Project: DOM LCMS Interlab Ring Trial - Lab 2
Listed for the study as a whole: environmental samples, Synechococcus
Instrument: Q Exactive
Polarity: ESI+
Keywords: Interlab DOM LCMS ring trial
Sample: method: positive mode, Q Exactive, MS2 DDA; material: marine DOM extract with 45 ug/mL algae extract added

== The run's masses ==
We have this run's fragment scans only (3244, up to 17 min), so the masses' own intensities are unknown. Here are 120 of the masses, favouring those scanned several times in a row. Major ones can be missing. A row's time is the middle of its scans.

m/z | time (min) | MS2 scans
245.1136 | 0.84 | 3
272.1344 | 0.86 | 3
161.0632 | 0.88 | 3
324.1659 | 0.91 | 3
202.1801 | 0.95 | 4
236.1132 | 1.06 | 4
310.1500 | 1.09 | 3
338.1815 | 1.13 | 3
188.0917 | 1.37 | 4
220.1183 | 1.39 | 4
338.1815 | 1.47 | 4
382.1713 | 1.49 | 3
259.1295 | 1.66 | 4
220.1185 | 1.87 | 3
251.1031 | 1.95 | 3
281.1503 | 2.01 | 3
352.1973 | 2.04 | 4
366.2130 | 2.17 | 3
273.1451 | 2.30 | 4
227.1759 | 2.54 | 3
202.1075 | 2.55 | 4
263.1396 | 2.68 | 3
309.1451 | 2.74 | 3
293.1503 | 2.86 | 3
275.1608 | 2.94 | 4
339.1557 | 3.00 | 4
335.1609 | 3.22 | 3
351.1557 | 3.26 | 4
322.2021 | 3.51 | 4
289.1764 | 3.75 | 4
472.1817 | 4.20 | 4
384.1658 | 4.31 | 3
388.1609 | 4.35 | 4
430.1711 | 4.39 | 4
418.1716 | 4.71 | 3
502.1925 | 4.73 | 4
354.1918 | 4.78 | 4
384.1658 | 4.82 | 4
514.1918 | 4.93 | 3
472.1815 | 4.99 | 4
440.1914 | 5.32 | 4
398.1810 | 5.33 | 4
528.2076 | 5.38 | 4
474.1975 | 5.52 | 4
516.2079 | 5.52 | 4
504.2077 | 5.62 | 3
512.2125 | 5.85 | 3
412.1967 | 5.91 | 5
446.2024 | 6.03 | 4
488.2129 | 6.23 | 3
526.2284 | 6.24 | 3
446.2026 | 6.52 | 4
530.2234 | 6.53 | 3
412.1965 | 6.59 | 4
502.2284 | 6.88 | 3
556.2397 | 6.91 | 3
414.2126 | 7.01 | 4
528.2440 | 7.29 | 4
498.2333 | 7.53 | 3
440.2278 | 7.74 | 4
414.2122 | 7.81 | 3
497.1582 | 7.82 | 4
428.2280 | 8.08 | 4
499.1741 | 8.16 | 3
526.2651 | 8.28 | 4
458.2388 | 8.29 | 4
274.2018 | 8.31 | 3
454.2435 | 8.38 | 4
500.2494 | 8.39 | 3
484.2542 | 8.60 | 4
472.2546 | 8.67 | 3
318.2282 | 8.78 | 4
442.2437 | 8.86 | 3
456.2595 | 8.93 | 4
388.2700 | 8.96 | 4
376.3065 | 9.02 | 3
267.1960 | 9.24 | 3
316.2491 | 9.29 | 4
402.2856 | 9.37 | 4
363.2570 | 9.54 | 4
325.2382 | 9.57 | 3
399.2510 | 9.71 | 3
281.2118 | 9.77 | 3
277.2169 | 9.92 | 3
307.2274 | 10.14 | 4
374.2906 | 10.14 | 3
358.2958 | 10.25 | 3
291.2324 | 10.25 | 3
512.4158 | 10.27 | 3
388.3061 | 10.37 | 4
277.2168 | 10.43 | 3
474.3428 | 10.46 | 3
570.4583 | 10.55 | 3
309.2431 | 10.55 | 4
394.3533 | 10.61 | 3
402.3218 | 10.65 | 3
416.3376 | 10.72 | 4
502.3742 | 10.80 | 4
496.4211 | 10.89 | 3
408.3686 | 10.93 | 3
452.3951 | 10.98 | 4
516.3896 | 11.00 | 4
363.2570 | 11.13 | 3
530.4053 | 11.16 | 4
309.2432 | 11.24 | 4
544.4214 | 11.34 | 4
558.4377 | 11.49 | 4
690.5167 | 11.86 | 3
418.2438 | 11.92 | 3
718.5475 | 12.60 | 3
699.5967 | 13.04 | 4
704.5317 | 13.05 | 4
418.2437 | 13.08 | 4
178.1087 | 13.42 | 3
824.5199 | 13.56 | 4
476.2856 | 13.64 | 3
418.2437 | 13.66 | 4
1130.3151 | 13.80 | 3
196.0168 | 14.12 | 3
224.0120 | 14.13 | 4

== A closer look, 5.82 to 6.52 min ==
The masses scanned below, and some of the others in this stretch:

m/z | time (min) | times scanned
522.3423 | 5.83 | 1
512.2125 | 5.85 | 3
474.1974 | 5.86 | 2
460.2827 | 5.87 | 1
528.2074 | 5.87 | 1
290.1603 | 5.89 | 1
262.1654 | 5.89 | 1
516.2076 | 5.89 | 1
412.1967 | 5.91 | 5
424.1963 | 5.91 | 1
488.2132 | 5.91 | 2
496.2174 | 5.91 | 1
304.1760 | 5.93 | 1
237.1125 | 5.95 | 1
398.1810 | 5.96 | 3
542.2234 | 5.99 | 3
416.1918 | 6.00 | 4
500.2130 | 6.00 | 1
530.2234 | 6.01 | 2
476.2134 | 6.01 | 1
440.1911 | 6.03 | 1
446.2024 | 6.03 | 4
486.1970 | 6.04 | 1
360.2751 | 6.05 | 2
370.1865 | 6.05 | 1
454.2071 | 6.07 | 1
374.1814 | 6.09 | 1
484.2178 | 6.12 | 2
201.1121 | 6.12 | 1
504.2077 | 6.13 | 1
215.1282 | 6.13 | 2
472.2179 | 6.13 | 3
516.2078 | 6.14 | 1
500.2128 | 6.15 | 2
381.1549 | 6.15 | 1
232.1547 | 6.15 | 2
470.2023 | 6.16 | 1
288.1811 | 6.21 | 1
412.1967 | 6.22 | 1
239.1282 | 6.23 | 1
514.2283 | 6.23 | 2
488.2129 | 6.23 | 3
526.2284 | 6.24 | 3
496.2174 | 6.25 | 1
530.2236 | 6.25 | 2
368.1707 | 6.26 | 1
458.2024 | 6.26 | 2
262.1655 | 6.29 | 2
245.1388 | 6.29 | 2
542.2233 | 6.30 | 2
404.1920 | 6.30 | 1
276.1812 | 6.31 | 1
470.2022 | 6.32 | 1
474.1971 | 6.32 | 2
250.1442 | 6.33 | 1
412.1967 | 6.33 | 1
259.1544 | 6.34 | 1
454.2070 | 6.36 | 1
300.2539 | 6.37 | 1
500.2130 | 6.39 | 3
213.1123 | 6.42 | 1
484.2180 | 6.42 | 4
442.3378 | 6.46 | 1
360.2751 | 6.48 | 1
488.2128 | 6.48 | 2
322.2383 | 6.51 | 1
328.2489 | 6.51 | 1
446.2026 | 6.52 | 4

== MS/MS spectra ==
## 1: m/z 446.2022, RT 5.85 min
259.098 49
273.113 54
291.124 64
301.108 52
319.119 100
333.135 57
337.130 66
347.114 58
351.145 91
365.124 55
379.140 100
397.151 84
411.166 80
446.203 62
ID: Likely formula C20H28O10 ([M+NH4]+, ion C20H32NO10+). (p = 0.98).
Peak formulas, by exact mass: 301.108 C17H17O5+; 319.119 C17H19O6+; 333.135 C18H21O6+; 337.130 C17H21O7+; 347.114 C18H19O7+; 351.145 C18H23O7+; 365.124 C18H21O8+; 379.140 C19H23O8+; 397.151 C19H25O9+; 411.166 C20H27O9+ loss of H2O + NH3; 446.203 C20H32NO10+ precursor

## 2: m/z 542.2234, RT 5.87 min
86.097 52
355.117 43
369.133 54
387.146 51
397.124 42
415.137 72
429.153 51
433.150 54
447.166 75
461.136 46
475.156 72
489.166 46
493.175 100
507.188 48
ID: Precursor loses H2O + NH3 to 507.188. Small ions: 86.097 C5H12N+. Commonly read as 86.097 (leucine or isoleucine immonium), though other structures fit. No confident formula. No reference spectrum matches.

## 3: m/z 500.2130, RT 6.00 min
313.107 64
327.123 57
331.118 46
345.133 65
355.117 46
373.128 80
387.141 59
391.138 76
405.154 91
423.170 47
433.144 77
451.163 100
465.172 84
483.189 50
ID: Composition C23H34NO11+; not identified further.

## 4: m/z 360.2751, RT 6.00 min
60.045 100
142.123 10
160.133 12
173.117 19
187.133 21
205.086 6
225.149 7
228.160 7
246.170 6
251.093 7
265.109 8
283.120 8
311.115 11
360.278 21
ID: Likely formula C19H37NO5 ([M+H]+, ion C19H38NO5+). (p = 0.84).
Peak formulas, by exact mass: 60.045 C2H6NO+; 142.123 C8H16NO+; 160.133 C8H18NO2+; 173.117 C9H17O3+; 187.133 C10H19O3+; 228.160 C12H22NO3+; 246.170 C12H24NO4+; 360.278 C19H38NO5+ precursor

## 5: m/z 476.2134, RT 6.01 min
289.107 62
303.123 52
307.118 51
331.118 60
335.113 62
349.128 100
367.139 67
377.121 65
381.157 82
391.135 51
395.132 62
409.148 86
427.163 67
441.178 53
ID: Ion formula probably C21H34NO11+. Another ion of the same compound would help confirm this.

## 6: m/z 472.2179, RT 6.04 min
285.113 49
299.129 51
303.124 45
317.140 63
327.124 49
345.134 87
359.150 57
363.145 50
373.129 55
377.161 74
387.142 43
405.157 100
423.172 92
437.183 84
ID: Composition C22H34NO10+; not identified further.

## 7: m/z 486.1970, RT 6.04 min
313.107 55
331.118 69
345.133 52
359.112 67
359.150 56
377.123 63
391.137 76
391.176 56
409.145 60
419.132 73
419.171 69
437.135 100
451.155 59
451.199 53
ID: Ion formula probably C22H32NO11+. (p = 0.76).
Peak formulas, by exact mass: 345.133 C19H21O6+; 359.112 C19H19O7+; 359.150 C20H23O6+; 377.123 C19H21O8+; 391.137 C20H23O8+; 391.176 C21H27O7+ loss of CH5NO4

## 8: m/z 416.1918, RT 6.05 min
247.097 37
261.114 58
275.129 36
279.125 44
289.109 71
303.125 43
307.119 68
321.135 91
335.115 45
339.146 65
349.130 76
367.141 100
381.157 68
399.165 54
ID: Composition C19H30NO9+; not identified further. A better scan would help confirm this.

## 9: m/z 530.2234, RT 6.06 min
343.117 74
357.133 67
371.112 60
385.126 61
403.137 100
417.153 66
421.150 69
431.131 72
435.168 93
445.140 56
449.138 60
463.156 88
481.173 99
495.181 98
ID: Ion formula probably C24H36NO12+. Another ion of the same compound would help confirm this.

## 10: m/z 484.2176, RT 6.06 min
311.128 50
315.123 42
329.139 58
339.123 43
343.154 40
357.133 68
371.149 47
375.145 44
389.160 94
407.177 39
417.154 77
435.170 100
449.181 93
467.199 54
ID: Composition C23H34NO10+; not identified further.

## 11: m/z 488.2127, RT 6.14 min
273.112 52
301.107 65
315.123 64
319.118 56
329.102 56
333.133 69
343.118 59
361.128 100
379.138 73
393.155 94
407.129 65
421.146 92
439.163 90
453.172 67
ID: Likely formula C22H30O11 ([M+NH4]+, ion C22H34NO11+).

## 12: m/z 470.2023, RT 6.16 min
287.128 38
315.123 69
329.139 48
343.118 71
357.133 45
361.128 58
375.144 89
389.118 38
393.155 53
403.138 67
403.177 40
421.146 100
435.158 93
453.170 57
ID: Composition C22H32NO10+; not identified further. (p = 1.00).
Peak formulas, by exact mass: 287.128 C17H19O4+; 329.139 C19H21O5+; 343.118 C19H19O6+; 357.133 C20H21O6+; 361.128 C19H21O7+; 375.144 C20H23O7+; 393.155 C20H25O8+ loss of C2H7NO2; 403.138 C21H23O8+

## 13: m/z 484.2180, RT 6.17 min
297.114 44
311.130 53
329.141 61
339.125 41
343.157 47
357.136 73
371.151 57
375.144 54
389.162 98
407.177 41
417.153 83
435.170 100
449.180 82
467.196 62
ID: Composition C23H34NO10+; not identified further.

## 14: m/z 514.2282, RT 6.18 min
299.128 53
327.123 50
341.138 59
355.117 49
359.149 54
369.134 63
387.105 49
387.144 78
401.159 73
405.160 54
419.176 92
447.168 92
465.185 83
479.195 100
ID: Composition C24H36NO11+; not identified further. A better scan would help confirm this.

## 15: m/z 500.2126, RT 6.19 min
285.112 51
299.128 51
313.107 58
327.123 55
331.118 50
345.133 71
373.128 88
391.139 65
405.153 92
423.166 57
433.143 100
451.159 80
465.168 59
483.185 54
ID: Composition C23H34NO11+; not identified further. A better scan would help confirm this. (p = 0.97).
Peak formulas, by exact mass: 373.128 C20H21O7+; 391.139 C20H23O8+; 405.153 C21H25O8+; 423.166 C21H27O9+ loss of C2H7NO2; 451.159 C22H27O10+; 483.185 C23H31O11+ loss of NH3

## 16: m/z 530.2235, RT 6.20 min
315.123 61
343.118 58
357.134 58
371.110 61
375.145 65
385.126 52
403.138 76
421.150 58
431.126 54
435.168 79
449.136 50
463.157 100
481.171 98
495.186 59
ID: Ion formula probably C24H36NO12+.

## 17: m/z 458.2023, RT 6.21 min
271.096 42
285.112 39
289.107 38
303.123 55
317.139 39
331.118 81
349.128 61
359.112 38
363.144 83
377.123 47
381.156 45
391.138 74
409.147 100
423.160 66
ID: Likely formula C21H28O10 ([M+NH4]+, ion C21H32NO10+). (p = 0.97).
Peak formulas, by exact mass: 317.139 C18H21O5+; 331.118 C18H19O6+; 349.128 C18H21O7+; 359.112 C19H19O7+; 363.144 C19H23O7+; 377.123 C19H21O8+; 381.156 C19H25O8+ loss of C2H7NO2; 391.138 C20H23O8+

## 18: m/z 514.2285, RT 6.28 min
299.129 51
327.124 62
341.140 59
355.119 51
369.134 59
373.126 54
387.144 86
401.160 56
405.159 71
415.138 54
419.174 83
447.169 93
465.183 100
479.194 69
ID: Ion formula probably C24H36NO11+.

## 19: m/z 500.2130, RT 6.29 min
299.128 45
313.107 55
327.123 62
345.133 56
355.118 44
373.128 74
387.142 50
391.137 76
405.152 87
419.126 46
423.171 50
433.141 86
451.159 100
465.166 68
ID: Composition C23H34NO11+; not identified further.

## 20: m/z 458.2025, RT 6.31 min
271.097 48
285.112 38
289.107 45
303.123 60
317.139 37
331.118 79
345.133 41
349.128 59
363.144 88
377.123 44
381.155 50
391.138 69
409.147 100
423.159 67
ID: Likely formula C21H28O10 ([M+NH4]+, ion C21H32NO10+). (p = 0.96).
Peak formulas, by exact mass: 317.139 C18H21O5+; 331.118 C18H19O6+; 345.133 C19H21O6+; 349.128 C18H21O7+; 363.144 C19H23O7+; 377.123 C19H21O8+; 381.155 C19H25O8+ loss of C2H7NO2; 391.138 C20H23O8+

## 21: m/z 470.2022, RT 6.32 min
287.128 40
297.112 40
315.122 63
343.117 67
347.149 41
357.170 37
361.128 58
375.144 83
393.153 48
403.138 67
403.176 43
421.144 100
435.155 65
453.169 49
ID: Likely formula C22H28O10 ([M+NH4]+, ion C22H32NO10+). (p = 0.97).
Peak formulas, by exact mass: 287.128 C17H19O4+; 343.117 C19H19O6+; 347.149 C19H23O6+; 357.170 C21H25O5+; 361.128 C19H21O7+; 375.144 C20H23O7+; 393.153 C20H25O8+ loss of C2H7NO2; 403.138 C21H23O8+

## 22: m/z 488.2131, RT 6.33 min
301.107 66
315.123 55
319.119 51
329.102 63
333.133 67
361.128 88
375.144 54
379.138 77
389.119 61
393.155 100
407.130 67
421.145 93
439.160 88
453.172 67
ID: Likely formula C22H30O11 ([M+NH4]+, ion C22H34NO11+).

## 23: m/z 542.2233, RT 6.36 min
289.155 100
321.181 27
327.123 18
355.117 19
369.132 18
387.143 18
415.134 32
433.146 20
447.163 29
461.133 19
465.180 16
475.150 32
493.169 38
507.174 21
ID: No confident formula. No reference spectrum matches.

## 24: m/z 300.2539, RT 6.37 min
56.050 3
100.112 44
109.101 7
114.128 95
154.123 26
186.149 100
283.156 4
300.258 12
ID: Ion formula probably C17H34NO3+. (p = 0.86).
Peak formulas, by exact mass: 100.112 C6H14N+; 109.101 C8H13+; 114.128 C7H16N+; 154.123 C9H16NO+; 186.149 C10H20NO2+

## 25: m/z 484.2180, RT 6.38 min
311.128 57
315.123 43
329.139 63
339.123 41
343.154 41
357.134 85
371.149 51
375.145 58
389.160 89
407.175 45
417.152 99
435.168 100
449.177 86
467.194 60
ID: Likely formula C23H30O10 ([M+NH4]+, ion C23H34NO10+).

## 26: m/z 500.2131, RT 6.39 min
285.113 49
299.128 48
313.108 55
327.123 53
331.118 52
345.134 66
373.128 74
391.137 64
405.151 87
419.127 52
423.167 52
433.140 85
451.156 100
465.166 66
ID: Composition C23H34NO11+; not identified further. A better scan would help confirm this.

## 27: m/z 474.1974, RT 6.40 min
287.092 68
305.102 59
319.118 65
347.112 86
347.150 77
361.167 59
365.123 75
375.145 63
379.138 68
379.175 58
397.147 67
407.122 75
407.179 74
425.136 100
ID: Ion formula probably C21H32NO11+. (p = 0.75).
Peak formulas, by exact mass: 347.112 C18H19O7+; 347.150 C19H23O6+; 365.123 C18H21O8+; 375.145 C20H23O7+; 379.138 C19H23O8+; 379.175 C20H27O7+ loss of CH5NO4; 407.179 C17H29NO10+•

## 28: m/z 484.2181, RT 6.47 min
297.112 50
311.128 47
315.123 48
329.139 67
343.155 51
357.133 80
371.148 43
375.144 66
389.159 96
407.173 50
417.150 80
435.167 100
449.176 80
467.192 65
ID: Composition C23H34NO10+; not identified further.

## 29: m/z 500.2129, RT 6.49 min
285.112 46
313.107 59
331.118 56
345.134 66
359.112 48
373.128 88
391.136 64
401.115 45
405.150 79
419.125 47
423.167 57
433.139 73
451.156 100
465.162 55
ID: Composition C23H34NO11+; not identified further. A better scan would help confirm this.

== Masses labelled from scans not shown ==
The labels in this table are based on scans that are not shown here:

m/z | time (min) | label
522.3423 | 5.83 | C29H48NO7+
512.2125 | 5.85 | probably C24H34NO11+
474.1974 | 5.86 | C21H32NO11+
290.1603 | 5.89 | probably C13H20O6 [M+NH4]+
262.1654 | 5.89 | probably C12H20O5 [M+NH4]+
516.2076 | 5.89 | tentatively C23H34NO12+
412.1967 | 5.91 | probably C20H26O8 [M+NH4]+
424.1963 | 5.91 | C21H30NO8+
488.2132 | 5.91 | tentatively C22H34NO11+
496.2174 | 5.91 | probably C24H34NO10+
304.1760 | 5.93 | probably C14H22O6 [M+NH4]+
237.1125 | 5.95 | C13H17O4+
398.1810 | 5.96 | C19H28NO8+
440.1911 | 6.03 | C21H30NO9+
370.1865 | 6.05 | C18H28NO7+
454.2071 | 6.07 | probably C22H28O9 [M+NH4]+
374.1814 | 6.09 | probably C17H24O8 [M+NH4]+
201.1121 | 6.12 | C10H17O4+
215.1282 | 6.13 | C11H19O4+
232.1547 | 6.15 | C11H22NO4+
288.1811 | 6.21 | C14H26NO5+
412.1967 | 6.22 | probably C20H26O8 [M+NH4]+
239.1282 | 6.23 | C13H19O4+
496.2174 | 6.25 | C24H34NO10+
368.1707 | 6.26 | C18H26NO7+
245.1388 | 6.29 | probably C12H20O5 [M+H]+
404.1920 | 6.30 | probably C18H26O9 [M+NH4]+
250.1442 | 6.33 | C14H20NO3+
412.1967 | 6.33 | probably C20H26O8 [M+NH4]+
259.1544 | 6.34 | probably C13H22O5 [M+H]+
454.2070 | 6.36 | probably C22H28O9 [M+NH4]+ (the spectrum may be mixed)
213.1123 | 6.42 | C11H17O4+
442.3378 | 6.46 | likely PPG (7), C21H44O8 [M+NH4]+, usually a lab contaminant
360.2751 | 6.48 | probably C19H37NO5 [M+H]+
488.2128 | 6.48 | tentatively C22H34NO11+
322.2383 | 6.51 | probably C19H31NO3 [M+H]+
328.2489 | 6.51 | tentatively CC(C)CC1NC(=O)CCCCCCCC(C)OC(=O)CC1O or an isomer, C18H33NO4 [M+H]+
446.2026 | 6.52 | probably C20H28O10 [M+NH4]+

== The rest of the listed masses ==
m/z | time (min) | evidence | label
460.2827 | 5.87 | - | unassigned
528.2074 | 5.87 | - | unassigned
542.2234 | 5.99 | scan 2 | unassigned
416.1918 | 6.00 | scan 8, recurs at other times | probably C19H30NO9+ (perhaps background, or a peak's tail)
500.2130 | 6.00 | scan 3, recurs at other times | probably C23H34NO11+ (perhaps background, or a peak's tail)
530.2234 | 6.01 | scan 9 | tentatively C24H36NO12+
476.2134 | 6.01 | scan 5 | tentatively C21H34NO11+
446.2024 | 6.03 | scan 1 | probably C20H28O10 [M+NH4]+
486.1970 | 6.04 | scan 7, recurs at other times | tentatively C22H32NO11+ (perhaps background, or a peak's tail)
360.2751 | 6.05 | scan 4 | probably C19H37NO5 [M+H]+
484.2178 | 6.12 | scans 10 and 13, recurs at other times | probably C23H34NO10+ (perhaps background, or a peak's tail)
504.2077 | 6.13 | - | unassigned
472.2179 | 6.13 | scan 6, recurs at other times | probably C22H34NO10+ (perhaps background, or a peak's tail)
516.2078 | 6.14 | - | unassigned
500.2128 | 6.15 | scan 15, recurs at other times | probably C23H34NO11+ (perhaps background, or a peak's tail)
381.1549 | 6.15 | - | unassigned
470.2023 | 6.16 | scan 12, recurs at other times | C22H32NO10+ (perhaps background, or a peak's tail)
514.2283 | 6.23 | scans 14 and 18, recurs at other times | probably C24H36NO11+ (perhaps background, or a peak's tail)
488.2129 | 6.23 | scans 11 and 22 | probably C22H30O11 [M+NH4]+
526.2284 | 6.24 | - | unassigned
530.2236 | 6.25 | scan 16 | tentatively C24H36NO12+
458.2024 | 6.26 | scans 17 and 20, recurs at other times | probably C21H28O10 [M+NH4]+ (perhaps background, or a peak's tail)
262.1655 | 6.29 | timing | probably [M+NH4]+ of the molecule that gives 245.1388 (C12H20O5)
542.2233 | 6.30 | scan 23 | unassigned
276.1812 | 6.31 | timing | probably [M+NH4]+ of the molecule that gives 259.1544 (C13H22O5)
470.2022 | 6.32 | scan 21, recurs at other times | probably C22H28O10 [M+NH4]+ (perhaps background, or a peak's tail)
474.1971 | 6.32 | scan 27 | tentatively C21H32NO11+
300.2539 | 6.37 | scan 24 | tentatively C17H34NO3+
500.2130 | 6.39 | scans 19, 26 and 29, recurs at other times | probably C23H34NO11+ (perhaps background, or a peak's tail)
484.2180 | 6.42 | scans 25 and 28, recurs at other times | probably C23H30O10 [M+NH4]+ (perhaps background, or a peak's tail)

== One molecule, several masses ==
- At 6.29 min, 2 masses probably come from one molecule, C12H20O5: 245.1388 [M+H]+ and 262.1655 [M+NH4]+.
- At 6.34 min, 2 masses probably come from one molecule, C13H22O5: 259.1544 [M+H]+ and 276.1812 [M+NH4]+.